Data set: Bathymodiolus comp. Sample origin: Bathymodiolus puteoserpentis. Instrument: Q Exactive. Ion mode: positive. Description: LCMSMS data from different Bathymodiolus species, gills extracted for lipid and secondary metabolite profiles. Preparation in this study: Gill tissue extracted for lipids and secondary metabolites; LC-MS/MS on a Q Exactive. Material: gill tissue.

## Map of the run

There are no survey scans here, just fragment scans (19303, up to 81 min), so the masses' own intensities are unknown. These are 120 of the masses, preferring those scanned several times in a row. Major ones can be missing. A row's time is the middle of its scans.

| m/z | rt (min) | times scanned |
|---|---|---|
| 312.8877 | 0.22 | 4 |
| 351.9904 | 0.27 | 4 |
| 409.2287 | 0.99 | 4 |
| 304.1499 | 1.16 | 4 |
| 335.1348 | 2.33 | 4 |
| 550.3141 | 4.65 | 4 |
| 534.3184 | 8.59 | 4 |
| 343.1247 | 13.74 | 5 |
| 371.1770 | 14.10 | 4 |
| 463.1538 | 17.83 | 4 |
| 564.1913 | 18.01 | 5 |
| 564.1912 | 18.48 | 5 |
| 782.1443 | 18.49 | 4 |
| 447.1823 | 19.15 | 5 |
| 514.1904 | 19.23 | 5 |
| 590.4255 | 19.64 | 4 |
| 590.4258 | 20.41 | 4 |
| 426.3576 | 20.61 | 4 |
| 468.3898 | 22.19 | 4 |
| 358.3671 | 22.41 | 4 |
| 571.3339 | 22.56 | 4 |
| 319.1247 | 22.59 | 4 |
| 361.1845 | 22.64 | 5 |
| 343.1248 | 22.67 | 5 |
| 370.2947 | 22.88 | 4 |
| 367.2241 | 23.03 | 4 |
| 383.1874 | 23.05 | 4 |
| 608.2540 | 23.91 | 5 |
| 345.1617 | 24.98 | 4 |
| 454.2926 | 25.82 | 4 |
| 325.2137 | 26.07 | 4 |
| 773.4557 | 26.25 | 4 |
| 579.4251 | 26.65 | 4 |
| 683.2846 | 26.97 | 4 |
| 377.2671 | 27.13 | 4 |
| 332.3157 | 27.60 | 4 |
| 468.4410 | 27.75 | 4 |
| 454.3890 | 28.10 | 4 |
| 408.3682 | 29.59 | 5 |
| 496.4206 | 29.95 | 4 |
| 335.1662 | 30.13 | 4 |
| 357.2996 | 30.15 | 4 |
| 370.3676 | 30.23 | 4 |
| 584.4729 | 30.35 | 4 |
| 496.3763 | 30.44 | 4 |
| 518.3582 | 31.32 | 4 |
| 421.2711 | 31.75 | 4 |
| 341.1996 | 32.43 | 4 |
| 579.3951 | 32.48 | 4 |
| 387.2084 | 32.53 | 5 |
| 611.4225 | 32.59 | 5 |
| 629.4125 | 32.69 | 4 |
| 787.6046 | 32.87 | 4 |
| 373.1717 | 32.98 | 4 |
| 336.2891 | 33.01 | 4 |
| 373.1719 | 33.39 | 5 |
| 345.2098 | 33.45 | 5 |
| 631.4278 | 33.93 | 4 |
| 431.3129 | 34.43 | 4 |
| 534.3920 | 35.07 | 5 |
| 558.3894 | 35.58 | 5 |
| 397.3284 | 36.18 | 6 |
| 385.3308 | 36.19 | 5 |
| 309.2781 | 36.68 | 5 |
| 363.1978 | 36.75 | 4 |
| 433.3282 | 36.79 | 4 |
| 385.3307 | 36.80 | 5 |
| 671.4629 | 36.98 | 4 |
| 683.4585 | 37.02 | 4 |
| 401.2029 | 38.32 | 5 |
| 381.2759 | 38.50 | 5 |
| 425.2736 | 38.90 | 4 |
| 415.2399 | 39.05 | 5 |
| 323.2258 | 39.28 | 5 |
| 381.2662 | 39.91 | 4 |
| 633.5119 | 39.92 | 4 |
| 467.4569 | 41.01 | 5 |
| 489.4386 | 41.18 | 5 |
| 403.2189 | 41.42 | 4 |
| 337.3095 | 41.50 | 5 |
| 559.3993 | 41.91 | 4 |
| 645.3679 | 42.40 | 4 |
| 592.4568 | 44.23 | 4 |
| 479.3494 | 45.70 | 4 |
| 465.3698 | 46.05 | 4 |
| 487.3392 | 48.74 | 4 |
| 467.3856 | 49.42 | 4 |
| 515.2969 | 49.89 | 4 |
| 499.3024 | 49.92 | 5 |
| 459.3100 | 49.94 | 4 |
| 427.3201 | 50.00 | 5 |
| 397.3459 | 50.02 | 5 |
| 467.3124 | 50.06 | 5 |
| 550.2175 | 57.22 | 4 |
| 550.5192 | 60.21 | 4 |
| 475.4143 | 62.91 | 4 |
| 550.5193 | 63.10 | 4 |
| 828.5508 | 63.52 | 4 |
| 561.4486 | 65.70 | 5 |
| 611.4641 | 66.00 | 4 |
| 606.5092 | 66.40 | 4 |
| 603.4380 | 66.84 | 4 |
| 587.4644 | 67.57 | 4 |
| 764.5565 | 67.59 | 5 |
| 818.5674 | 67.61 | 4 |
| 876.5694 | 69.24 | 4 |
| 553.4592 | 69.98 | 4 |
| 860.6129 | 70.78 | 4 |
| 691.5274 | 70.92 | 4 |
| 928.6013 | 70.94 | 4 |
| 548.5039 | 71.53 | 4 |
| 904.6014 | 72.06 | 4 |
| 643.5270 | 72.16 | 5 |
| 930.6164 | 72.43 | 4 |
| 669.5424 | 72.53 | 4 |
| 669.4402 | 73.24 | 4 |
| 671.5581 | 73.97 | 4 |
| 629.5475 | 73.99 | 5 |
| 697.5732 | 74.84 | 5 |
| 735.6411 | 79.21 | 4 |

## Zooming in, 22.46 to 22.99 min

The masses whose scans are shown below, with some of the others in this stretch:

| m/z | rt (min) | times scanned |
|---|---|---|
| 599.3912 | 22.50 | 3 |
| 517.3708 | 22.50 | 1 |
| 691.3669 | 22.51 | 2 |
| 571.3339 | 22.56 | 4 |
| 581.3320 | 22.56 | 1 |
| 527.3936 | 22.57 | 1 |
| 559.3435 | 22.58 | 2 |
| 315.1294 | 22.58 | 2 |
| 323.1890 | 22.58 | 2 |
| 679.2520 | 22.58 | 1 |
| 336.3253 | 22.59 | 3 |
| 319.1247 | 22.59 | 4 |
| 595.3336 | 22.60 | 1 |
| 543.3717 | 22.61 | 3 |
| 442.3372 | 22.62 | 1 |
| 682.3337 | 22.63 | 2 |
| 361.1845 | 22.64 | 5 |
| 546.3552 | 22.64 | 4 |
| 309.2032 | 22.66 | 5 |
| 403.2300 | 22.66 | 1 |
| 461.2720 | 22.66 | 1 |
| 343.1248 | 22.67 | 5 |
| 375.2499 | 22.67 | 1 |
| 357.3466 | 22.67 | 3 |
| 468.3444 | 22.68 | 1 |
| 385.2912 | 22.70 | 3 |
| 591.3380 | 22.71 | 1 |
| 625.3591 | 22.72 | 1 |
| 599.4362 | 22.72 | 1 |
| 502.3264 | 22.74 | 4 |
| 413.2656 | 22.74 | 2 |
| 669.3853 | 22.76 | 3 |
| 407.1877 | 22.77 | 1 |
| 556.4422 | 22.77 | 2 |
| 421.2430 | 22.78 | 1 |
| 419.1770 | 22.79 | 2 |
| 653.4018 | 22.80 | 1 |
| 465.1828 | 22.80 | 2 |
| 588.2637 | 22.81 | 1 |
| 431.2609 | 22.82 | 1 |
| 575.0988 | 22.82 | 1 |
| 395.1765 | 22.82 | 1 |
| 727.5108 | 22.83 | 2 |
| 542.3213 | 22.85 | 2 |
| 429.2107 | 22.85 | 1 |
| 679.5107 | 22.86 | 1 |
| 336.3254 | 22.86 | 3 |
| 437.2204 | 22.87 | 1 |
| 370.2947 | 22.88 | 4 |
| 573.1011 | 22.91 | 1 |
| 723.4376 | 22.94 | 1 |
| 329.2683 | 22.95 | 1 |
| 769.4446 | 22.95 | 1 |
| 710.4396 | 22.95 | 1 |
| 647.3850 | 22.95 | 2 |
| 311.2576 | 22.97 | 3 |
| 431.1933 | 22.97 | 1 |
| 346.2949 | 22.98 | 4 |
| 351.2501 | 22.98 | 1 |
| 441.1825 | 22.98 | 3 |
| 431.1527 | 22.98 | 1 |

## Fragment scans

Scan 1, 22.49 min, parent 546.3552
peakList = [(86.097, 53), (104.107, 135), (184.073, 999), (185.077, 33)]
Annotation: LPC 20:3, C28H52NO7P, [M+H]+; lysophosphatidylcholine by its class-specific fragments.
Peak assignments:
- 86.097 C5H12N+
- 104.107 C5H14NO+
- 184.073 C5H15NO4P+

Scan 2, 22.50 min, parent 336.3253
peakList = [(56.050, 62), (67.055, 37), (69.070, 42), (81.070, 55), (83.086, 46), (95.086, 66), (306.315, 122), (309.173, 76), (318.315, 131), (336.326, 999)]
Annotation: Ion formula C22H42NO+; adduct and structure open. Confidence 0.99.
Peak assignments:
- 56.050 C3H6N+
- 67.055 C5H7+
- 69.070 C5H9+
- 81.070 C6H9+
- 83.086 C6H11+
- 95.086 C7H11+
- 336.326 C22H42NO+ (precursor)

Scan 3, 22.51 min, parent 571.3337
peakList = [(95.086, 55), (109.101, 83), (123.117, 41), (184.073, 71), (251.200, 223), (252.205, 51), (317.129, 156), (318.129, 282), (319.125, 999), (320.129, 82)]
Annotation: Low-mass fragments fit 109.101 C8H13+, 95.086 C7H11+.

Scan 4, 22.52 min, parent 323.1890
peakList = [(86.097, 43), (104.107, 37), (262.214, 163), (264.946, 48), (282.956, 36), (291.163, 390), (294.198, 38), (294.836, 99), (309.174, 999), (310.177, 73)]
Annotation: Mass differences fit CH4O to 291.163. Ranked ion formulas (unconfirmed): C15H31O5S+ 0.44.

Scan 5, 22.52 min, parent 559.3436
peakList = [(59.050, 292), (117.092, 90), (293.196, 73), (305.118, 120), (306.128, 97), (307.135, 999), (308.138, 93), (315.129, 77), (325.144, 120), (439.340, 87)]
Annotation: Low-mass fragments fit 117.092 C6H13O2+, 59.050 C3H7O+.

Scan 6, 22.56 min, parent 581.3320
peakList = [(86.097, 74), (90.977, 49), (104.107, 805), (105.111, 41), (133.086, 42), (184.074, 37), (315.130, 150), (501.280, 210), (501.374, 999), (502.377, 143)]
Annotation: Low-mass fragments fit 104.107 C5H14NO+, 86.097 C5H12N+. Possible markers: 104.107 (choline).

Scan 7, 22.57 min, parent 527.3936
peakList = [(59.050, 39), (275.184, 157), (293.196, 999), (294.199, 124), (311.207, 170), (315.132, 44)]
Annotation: Best ion formula, uncertain: C30H55O7+. Confidence 0.51.
Peak assignments:
- 293.196 C14H29O6+
- 311.207 C14H31O7+

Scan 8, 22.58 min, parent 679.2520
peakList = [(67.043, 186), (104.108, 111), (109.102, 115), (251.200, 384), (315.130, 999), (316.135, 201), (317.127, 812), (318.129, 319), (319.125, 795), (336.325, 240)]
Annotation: Low-mass fragments fit 109.102 C8H13+, 104.108 C5H14NO+.

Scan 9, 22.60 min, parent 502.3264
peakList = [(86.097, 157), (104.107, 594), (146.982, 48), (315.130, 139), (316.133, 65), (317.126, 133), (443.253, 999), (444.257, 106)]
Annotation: C24H50NNaO6P+; most likely C24H50NO6P as [M+Na]+. No structure assigned. Confidence 0.97.
Peak assignments:
- 86.097 C5H12N+
- 104.107 C5H14NO+
- 146.982 C2H5NaO4P+
- 443.253 C21H41NaO6P+ (loss of C3H9N)

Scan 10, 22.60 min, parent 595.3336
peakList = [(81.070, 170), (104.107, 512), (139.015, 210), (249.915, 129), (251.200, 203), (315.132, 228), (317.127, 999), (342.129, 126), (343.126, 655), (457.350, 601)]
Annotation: Low-mass fragments fit 104.107 C5H14NO+, 81.070 C6H9+. Possible markers: 104.107 (choline).

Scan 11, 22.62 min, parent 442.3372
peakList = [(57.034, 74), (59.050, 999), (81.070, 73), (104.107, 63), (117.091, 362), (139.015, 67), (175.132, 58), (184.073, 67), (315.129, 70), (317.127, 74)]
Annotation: Likely PPG (7), CC(O)COC(C)COC(C)COC(C)COC(C)COC(C)COC(C)CO or a close isomer (C21H44O8, [M+NH4]+). Confidence 0.89.
Structure candidates for C21H44O8 [M+NH4]+, most likely first:
- PPG (7), CC(O)COC(C)COC(C)COC(C)COC(C)COC(C)COC(C)CO: 0.33
- CC(O)COCC(C)OCC(C)OCC(C)OCC(C)OCC(C)OCC(C)O: 0.06
- not listed: 0.61
Peak assignments:
- 57.034 C3H5O+
- 59.050 C3H7O+
- 81.070 C6H9+
- 117.091 C6H13O2+
- 175.132 C9H19O3+

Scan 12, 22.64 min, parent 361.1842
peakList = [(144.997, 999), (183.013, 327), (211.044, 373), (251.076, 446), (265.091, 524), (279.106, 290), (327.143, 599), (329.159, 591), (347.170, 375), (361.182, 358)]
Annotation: Mass differences fit CH4O to 329.159.

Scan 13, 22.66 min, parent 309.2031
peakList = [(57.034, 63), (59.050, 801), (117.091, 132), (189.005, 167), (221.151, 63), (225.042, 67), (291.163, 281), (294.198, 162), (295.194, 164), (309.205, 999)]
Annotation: Best ion formula, uncertain: C16H30NaO4+. Confidence 0.59.
Peak assignments:
- 57.034 C3H5O+
- 59.050 C3H7O+
- 117.091 C6H13O2+
- 221.151 C12H22NaO2+ (loss of C4H8O2)
- 309.205 C16H30NaO4+ (precursor)

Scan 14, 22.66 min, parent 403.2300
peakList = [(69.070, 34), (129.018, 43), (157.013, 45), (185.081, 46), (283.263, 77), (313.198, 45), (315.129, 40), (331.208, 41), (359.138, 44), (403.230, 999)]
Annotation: Low-mass fragments fit 69.070 C5H9+.

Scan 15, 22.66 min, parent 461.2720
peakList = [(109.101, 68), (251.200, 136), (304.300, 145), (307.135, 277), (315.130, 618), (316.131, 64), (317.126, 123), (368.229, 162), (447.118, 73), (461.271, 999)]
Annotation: Best ion formula, uncertain: C21H42NaO9+. This spectrum alone may not be enough to confirm it.

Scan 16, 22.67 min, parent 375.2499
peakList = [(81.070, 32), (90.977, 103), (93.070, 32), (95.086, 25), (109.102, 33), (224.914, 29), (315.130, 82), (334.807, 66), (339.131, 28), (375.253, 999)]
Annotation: Ion formula C21H36NaO4+; adduct and structure open. Another ion of the same compound would help confirm this.

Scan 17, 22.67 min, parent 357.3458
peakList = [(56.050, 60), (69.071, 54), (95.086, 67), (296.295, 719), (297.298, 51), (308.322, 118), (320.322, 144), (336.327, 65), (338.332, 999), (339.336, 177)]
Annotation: Low-mass fragments fit 95.086 C7H11+, 69.071 C5H9+.

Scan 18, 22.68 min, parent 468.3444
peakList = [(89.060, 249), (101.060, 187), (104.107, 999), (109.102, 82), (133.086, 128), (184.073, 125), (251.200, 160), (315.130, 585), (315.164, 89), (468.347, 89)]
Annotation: Likely the lipid LPC O-15:0 (C23H50NO6P, [M+H]+). Confidence 0.81.
Peak assignments:
- 101.060 C5H9O2+
- 104.107 C5H14NO+
- 109.102 C8H13+
- 184.073 C5H15NO4P+
- 468.347 C23H51NO6P+ (precursor)

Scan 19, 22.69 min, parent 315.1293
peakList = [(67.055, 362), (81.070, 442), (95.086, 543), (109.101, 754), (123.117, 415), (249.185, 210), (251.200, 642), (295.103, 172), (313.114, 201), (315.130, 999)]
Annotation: Low-mass fragments fit 109.101 C8H13+, 95.086 C7H11+, 81.070 C6H9+, 67.055 C5H7+.

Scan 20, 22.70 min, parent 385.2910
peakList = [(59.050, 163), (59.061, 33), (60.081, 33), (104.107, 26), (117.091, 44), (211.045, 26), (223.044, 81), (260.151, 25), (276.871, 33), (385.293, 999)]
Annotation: Tentatively 3,6,9,12-Tetraoxatetracosan-1-ol, CCCCCCCCCCCCOCCOCCOCCOCCO or a related isomer (C20H42O5, [M+Na]+). Another ion of the same compound would help confirm this. Confidence 0.51.
Peak assignments:
- 59.050 C3H7O+
- 117.091 C6H13O2+
- 385.293 C20H42NaO5+ (precursor)

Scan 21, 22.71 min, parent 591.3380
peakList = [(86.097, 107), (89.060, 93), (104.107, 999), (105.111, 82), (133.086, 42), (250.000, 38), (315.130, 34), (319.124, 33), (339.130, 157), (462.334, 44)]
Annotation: Low-mass fragments fit 104.107 C5H14NO+, 89.060 C4H9O2+, 86.097 C5H12N+. Possible markers: 104.107 (choline).

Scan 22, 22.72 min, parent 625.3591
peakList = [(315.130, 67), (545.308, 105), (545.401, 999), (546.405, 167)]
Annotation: Best ion formula, uncertain: C28H58NaO11S+.

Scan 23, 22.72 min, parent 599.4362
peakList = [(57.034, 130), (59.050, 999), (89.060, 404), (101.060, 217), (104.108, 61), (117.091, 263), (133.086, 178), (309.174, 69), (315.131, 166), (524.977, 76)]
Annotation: Tentatively CC(O)COC(C)COC(C)COC(C)COC(C)COCC(C)OCC(C)OCC(C)OCC(C)OCC(C)O or a related isomer (C30H62O11, [M+H]+). Confidence 0.52.
Peak assignments:
- 57.034 C3H5O+
- 59.050 C3H7O+
- 89.060 C4H9O2+
- 101.060 C5H9O2+
- 117.091 C6H13O2+
- 133.086 C6H13O3+

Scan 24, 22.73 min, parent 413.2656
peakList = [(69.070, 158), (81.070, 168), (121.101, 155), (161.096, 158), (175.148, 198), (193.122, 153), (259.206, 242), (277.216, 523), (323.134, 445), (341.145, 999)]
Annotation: Best ion formula, uncertain: C24H38NaO4+. This scan alone may not settle the call. Confidence 0.83.
Structure candidates for C24H38O4 [M+Na]+, most likely first:
- Dioctyl Phthalate, CCCCCCCCOC(=O)c1ccccc1C(=O)OCCCCCCCC: 0.19
- Diisooctyl phthalate, CC(C)CCCCCOC(=O)c1ccccc1C(=O)OCCCCCC(C)C: 0.08
- CCCCCCC(C)OC(=O)c1ccccc1C(=O)OC(C)CCCCCC: 0.05
- not listed: 0.68
Peak assignments:
- 69.070 C5H9+
- 81.070 C6H9+
- 121.101 C9H13+
- 161.096 C11H13O+
- 175.148 C13H19+
- 193.122 C12H17O2+
- 259.206 C18H27O+
- 277.216 C18H29O2+

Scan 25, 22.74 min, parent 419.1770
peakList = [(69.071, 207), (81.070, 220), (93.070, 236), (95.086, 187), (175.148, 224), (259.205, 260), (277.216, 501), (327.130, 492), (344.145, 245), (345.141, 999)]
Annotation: Low-mass fragments fit 95.086 C7H11+, 93.070 C7H9+, 81.070 C6H9+, 69.071 C5H9+.

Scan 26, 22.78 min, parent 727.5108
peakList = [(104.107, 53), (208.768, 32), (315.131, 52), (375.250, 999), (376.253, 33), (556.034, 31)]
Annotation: Ion formula C42H72NaO8+; adduct and structure open. Another ion of the same compound would help confirm this.

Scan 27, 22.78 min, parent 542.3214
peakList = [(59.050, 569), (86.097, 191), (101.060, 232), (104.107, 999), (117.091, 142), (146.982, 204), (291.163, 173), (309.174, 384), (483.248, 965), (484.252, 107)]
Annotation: C26H50NNaO7P+; most likely C26H50NO7P as [M+Na]+. No structure assigned. Confidence 0.96. Class: Glycerophospholipids.
Peak assignments:
- 59.050 C3H7O+
- 86.097 C5H12N+
- 101.060 C5H9O2+
- 104.107 C5H14NO+
- 117.091 C6H13O2+
- 146.982 C2H5NaO4P+
- 483.248 C23H41NaO7P+ (loss of C3H9N)

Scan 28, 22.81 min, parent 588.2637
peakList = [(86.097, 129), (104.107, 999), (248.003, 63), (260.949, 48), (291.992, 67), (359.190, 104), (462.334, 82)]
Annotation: Low-mass fragments fit 104.107 C5H14NO+, 86.097 C5H12N+. Possible markers: 104.107 (choline).

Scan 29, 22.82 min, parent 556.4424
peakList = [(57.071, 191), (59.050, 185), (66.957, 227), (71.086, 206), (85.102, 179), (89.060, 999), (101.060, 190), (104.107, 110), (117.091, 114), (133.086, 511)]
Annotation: Likely Octaethylene glycol monododecyl ether, CCCCCCCCCCCCOCCOCCOCCOCCOCCOCCOCCOCCO or a close isomer (C28H58O9, [M+NH4]+). Confidence 0.72.
Peak assignments:
- 57.071 C4H9+
- 59.050 C3H7O+
- 71.086 C5H11+
- 85.102 C6H13+
- 89.060 C4H9O2+
- 101.060 C5H9O2+
- 117.091 C6H13O2+
- 133.086 C6H13O3+

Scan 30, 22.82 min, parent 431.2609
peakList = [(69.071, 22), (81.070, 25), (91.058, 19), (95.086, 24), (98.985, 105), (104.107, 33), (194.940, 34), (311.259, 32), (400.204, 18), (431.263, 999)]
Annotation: Low-mass fragments fit 104.107 C5H14NO+, 95.086 C7H11+, 81.070 C6H9+, 69.071 C5H9+. Possible markers: 104.107 (choline).

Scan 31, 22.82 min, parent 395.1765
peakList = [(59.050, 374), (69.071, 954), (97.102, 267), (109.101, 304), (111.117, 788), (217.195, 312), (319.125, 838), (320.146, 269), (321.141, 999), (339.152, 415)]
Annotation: Mass differences fit C2H5NO2 to 320.146. Low-mass fragments fit 111.117 C8H15+, 109.101 C8H13+, 97.102 C7H13+, 69.071 C5H9+, 59.050 C3H7O+. Ranked ion formulas (unconfirmed): C25H28ClO2+ 0.22.

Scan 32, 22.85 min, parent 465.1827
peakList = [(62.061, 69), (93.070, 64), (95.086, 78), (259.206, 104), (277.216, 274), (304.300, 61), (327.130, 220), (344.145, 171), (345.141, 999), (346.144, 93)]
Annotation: Low-mass fragments fit 95.086 C7H11+, 93.070 C7H9+.

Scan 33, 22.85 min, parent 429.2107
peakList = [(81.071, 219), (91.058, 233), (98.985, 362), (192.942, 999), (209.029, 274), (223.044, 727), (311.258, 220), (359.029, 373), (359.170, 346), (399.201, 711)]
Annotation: Mass differences fit CH2O to 399.201. Low-mass fragments fit 81.071 C6H9+.

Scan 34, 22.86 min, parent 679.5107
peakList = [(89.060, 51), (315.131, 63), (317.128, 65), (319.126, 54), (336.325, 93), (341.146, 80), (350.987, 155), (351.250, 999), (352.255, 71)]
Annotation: Best ion formula, uncertain: C38H72NaO8+.

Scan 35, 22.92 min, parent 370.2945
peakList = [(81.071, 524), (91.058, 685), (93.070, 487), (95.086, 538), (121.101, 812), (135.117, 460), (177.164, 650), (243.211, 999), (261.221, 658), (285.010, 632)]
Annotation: A weak lead: MG 18:3, C21H36O4, [M+NH4]+. Confidence 0.51.
Peak assignments:
- 81.071 C6H9+
- 93.070 C7H9+
- 95.086 C7H11+
- 121.101 C9H13+
- 135.117 C10H15+
- 177.164 C13H21+
- 243.211 C18H27+
- 261.221 C18H29O+

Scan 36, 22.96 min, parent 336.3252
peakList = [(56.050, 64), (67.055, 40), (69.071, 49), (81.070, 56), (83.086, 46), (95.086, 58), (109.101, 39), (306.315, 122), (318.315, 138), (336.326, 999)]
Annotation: A weak lead: SPB 22:2;O2, C22H43NO2, [M+H-H2O]+. Confidence 0.53.
Peak assignments:
- 56.050 C3H6N+
- 67.055 C5H7+
- 69.071 C5H9+
- 81.070 C6H9+
- 83.086 C6H11+
- 95.086 C7H11+
- 109.101 C8H13+
- 318.315 C22H40N+ (loss of H2O)
- 336.326 C22H42NO+ (precursor)

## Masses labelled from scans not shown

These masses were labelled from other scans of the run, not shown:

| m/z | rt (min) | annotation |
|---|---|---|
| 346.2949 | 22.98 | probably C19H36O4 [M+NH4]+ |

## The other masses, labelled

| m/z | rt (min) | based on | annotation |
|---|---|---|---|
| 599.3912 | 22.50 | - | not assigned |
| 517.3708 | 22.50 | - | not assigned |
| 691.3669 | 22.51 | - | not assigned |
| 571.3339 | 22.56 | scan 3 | not assigned |
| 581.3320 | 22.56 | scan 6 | not assigned |
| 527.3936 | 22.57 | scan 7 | tentatively C30H55O7+ |
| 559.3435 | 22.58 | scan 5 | not assigned |
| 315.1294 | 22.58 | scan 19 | not assigned |
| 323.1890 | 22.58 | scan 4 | not assigned |
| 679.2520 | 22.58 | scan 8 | not assigned |
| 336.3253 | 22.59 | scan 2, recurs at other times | C22H42NO+ (perhaps background, or a peak's tail) |
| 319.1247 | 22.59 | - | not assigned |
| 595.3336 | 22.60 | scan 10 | not assigned |
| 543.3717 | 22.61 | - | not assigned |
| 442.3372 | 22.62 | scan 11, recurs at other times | likely PPG (7) or an isomer, C21H44O8 [M+NH4]+, usually a lab contaminant (perhaps background, or a peak's tail) |
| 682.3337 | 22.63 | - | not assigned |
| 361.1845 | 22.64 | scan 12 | not assigned |
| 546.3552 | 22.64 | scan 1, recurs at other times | LPC 20:3, C28H52NO7P [M+H]+ (perhaps background, or a peak's tail) |
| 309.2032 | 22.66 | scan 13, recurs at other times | tentatively C16H30NaO4+ (perhaps background, or a peak's tail) |
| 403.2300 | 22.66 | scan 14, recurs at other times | not assigned (perhaps background, or a peak's tail) |
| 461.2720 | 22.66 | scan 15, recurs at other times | tentatively C21H42NaO9+ (perhaps background, or a peak's tail) |
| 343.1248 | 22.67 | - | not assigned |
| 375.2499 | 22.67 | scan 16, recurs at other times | probably C21H36NaO4+ (perhaps background, or a peak's tail) |
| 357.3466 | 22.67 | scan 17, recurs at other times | not assigned (perhaps background, or a peak's tail) |
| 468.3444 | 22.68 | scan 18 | likely LPC O-15:0, C23H50NO6P [M+H]+ |
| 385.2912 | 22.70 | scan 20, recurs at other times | tentatively 3,6,9,12-Tetraoxatetracosan-1-ol or an isomer, C20H42O5 [M+Na]+, usually a lab contaminant (perhaps background, or a peak's tail) |
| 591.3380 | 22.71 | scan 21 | not assigned |
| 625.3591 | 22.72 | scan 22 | tentatively C28H58NaO11S+ |
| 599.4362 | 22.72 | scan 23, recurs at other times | tentatively CC(O)COC(C)COC(C)COC(C)COC(C)COCC(C)OCC(C)OCC(C)OCC(C)OCC(C)O or an isomer, C30H62O11 [M+H]+, usually a lab contaminant (perhaps background, or a peak's tail) |
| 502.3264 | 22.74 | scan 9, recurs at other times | probably C24H50NO6P [M+Na]+ (perhaps background, or a peak's tail) |
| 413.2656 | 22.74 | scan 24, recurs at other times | tentatively C24H38NaO4+ (perhaps background, or a peak's tail) |
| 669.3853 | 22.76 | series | likely a PEG-type polymer or detergent, one of a series with steps of C2H4O |
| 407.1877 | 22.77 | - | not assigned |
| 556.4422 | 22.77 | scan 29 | likely Octaethylene glycol monododecyl ether or an isomer, C28H58O9 [M+NH4]+, usually a lab contaminant |
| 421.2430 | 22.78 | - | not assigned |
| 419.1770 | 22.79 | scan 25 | not assigned |
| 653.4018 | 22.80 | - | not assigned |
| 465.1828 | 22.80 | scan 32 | not assigned |
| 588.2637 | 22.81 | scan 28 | not assigned |
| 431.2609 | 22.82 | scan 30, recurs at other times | not assigned (perhaps background, or a peak's tail) |
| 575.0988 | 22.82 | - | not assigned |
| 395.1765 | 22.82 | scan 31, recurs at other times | not assigned (perhaps background, or a peak's tail) |
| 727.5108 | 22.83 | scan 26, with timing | probably [2M+Na]+ of the molecule that gives 370.2947 (tentatively MG 18:3) |
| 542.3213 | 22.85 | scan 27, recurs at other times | probably C26H50NO7P [M+Na]+ (perhaps background, or a peak's tail) |
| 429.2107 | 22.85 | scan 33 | not assigned |
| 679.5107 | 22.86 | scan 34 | tentatively C38H72NaO8+ |
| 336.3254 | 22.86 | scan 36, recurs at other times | tentatively SPB 22:2;O2, C22H43NO2 [M+H-H2O]+ (perhaps background, or a peak's tail) |
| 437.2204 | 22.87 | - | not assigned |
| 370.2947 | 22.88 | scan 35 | tentatively MG 18:3, C21H36O4 [M+NH4]+ |
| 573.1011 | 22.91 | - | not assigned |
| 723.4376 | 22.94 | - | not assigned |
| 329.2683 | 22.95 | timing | probably [M+H]+ of the molecule that gives 346.2949 (C19H36O4) |
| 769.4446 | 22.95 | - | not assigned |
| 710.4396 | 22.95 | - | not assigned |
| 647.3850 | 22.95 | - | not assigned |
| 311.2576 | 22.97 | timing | probably [M+H-H2O]+ of the molecule that gives 346.2949 (C19H36O4) |
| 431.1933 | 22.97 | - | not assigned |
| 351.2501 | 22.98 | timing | probably [M+Na]+ of the molecule that gives 346.2949 (C19H36O4) |
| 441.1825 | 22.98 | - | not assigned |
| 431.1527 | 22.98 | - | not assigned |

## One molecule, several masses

- At 22.88 min, 2 masses probably come from one molecule, tentatively MG 18:3 (C21H36O4): 370.2947 [M+NH4]+ and 727.5108 [2M+Na]+.
- At 22.98 min, 4 masses probably come from one molecule, C19H36O4: 346.2949 [M+NH4]+, 329.2683 [M+H]+, 351.2501 [M+Na]+ and 311.2576 [M+H-H2O]+.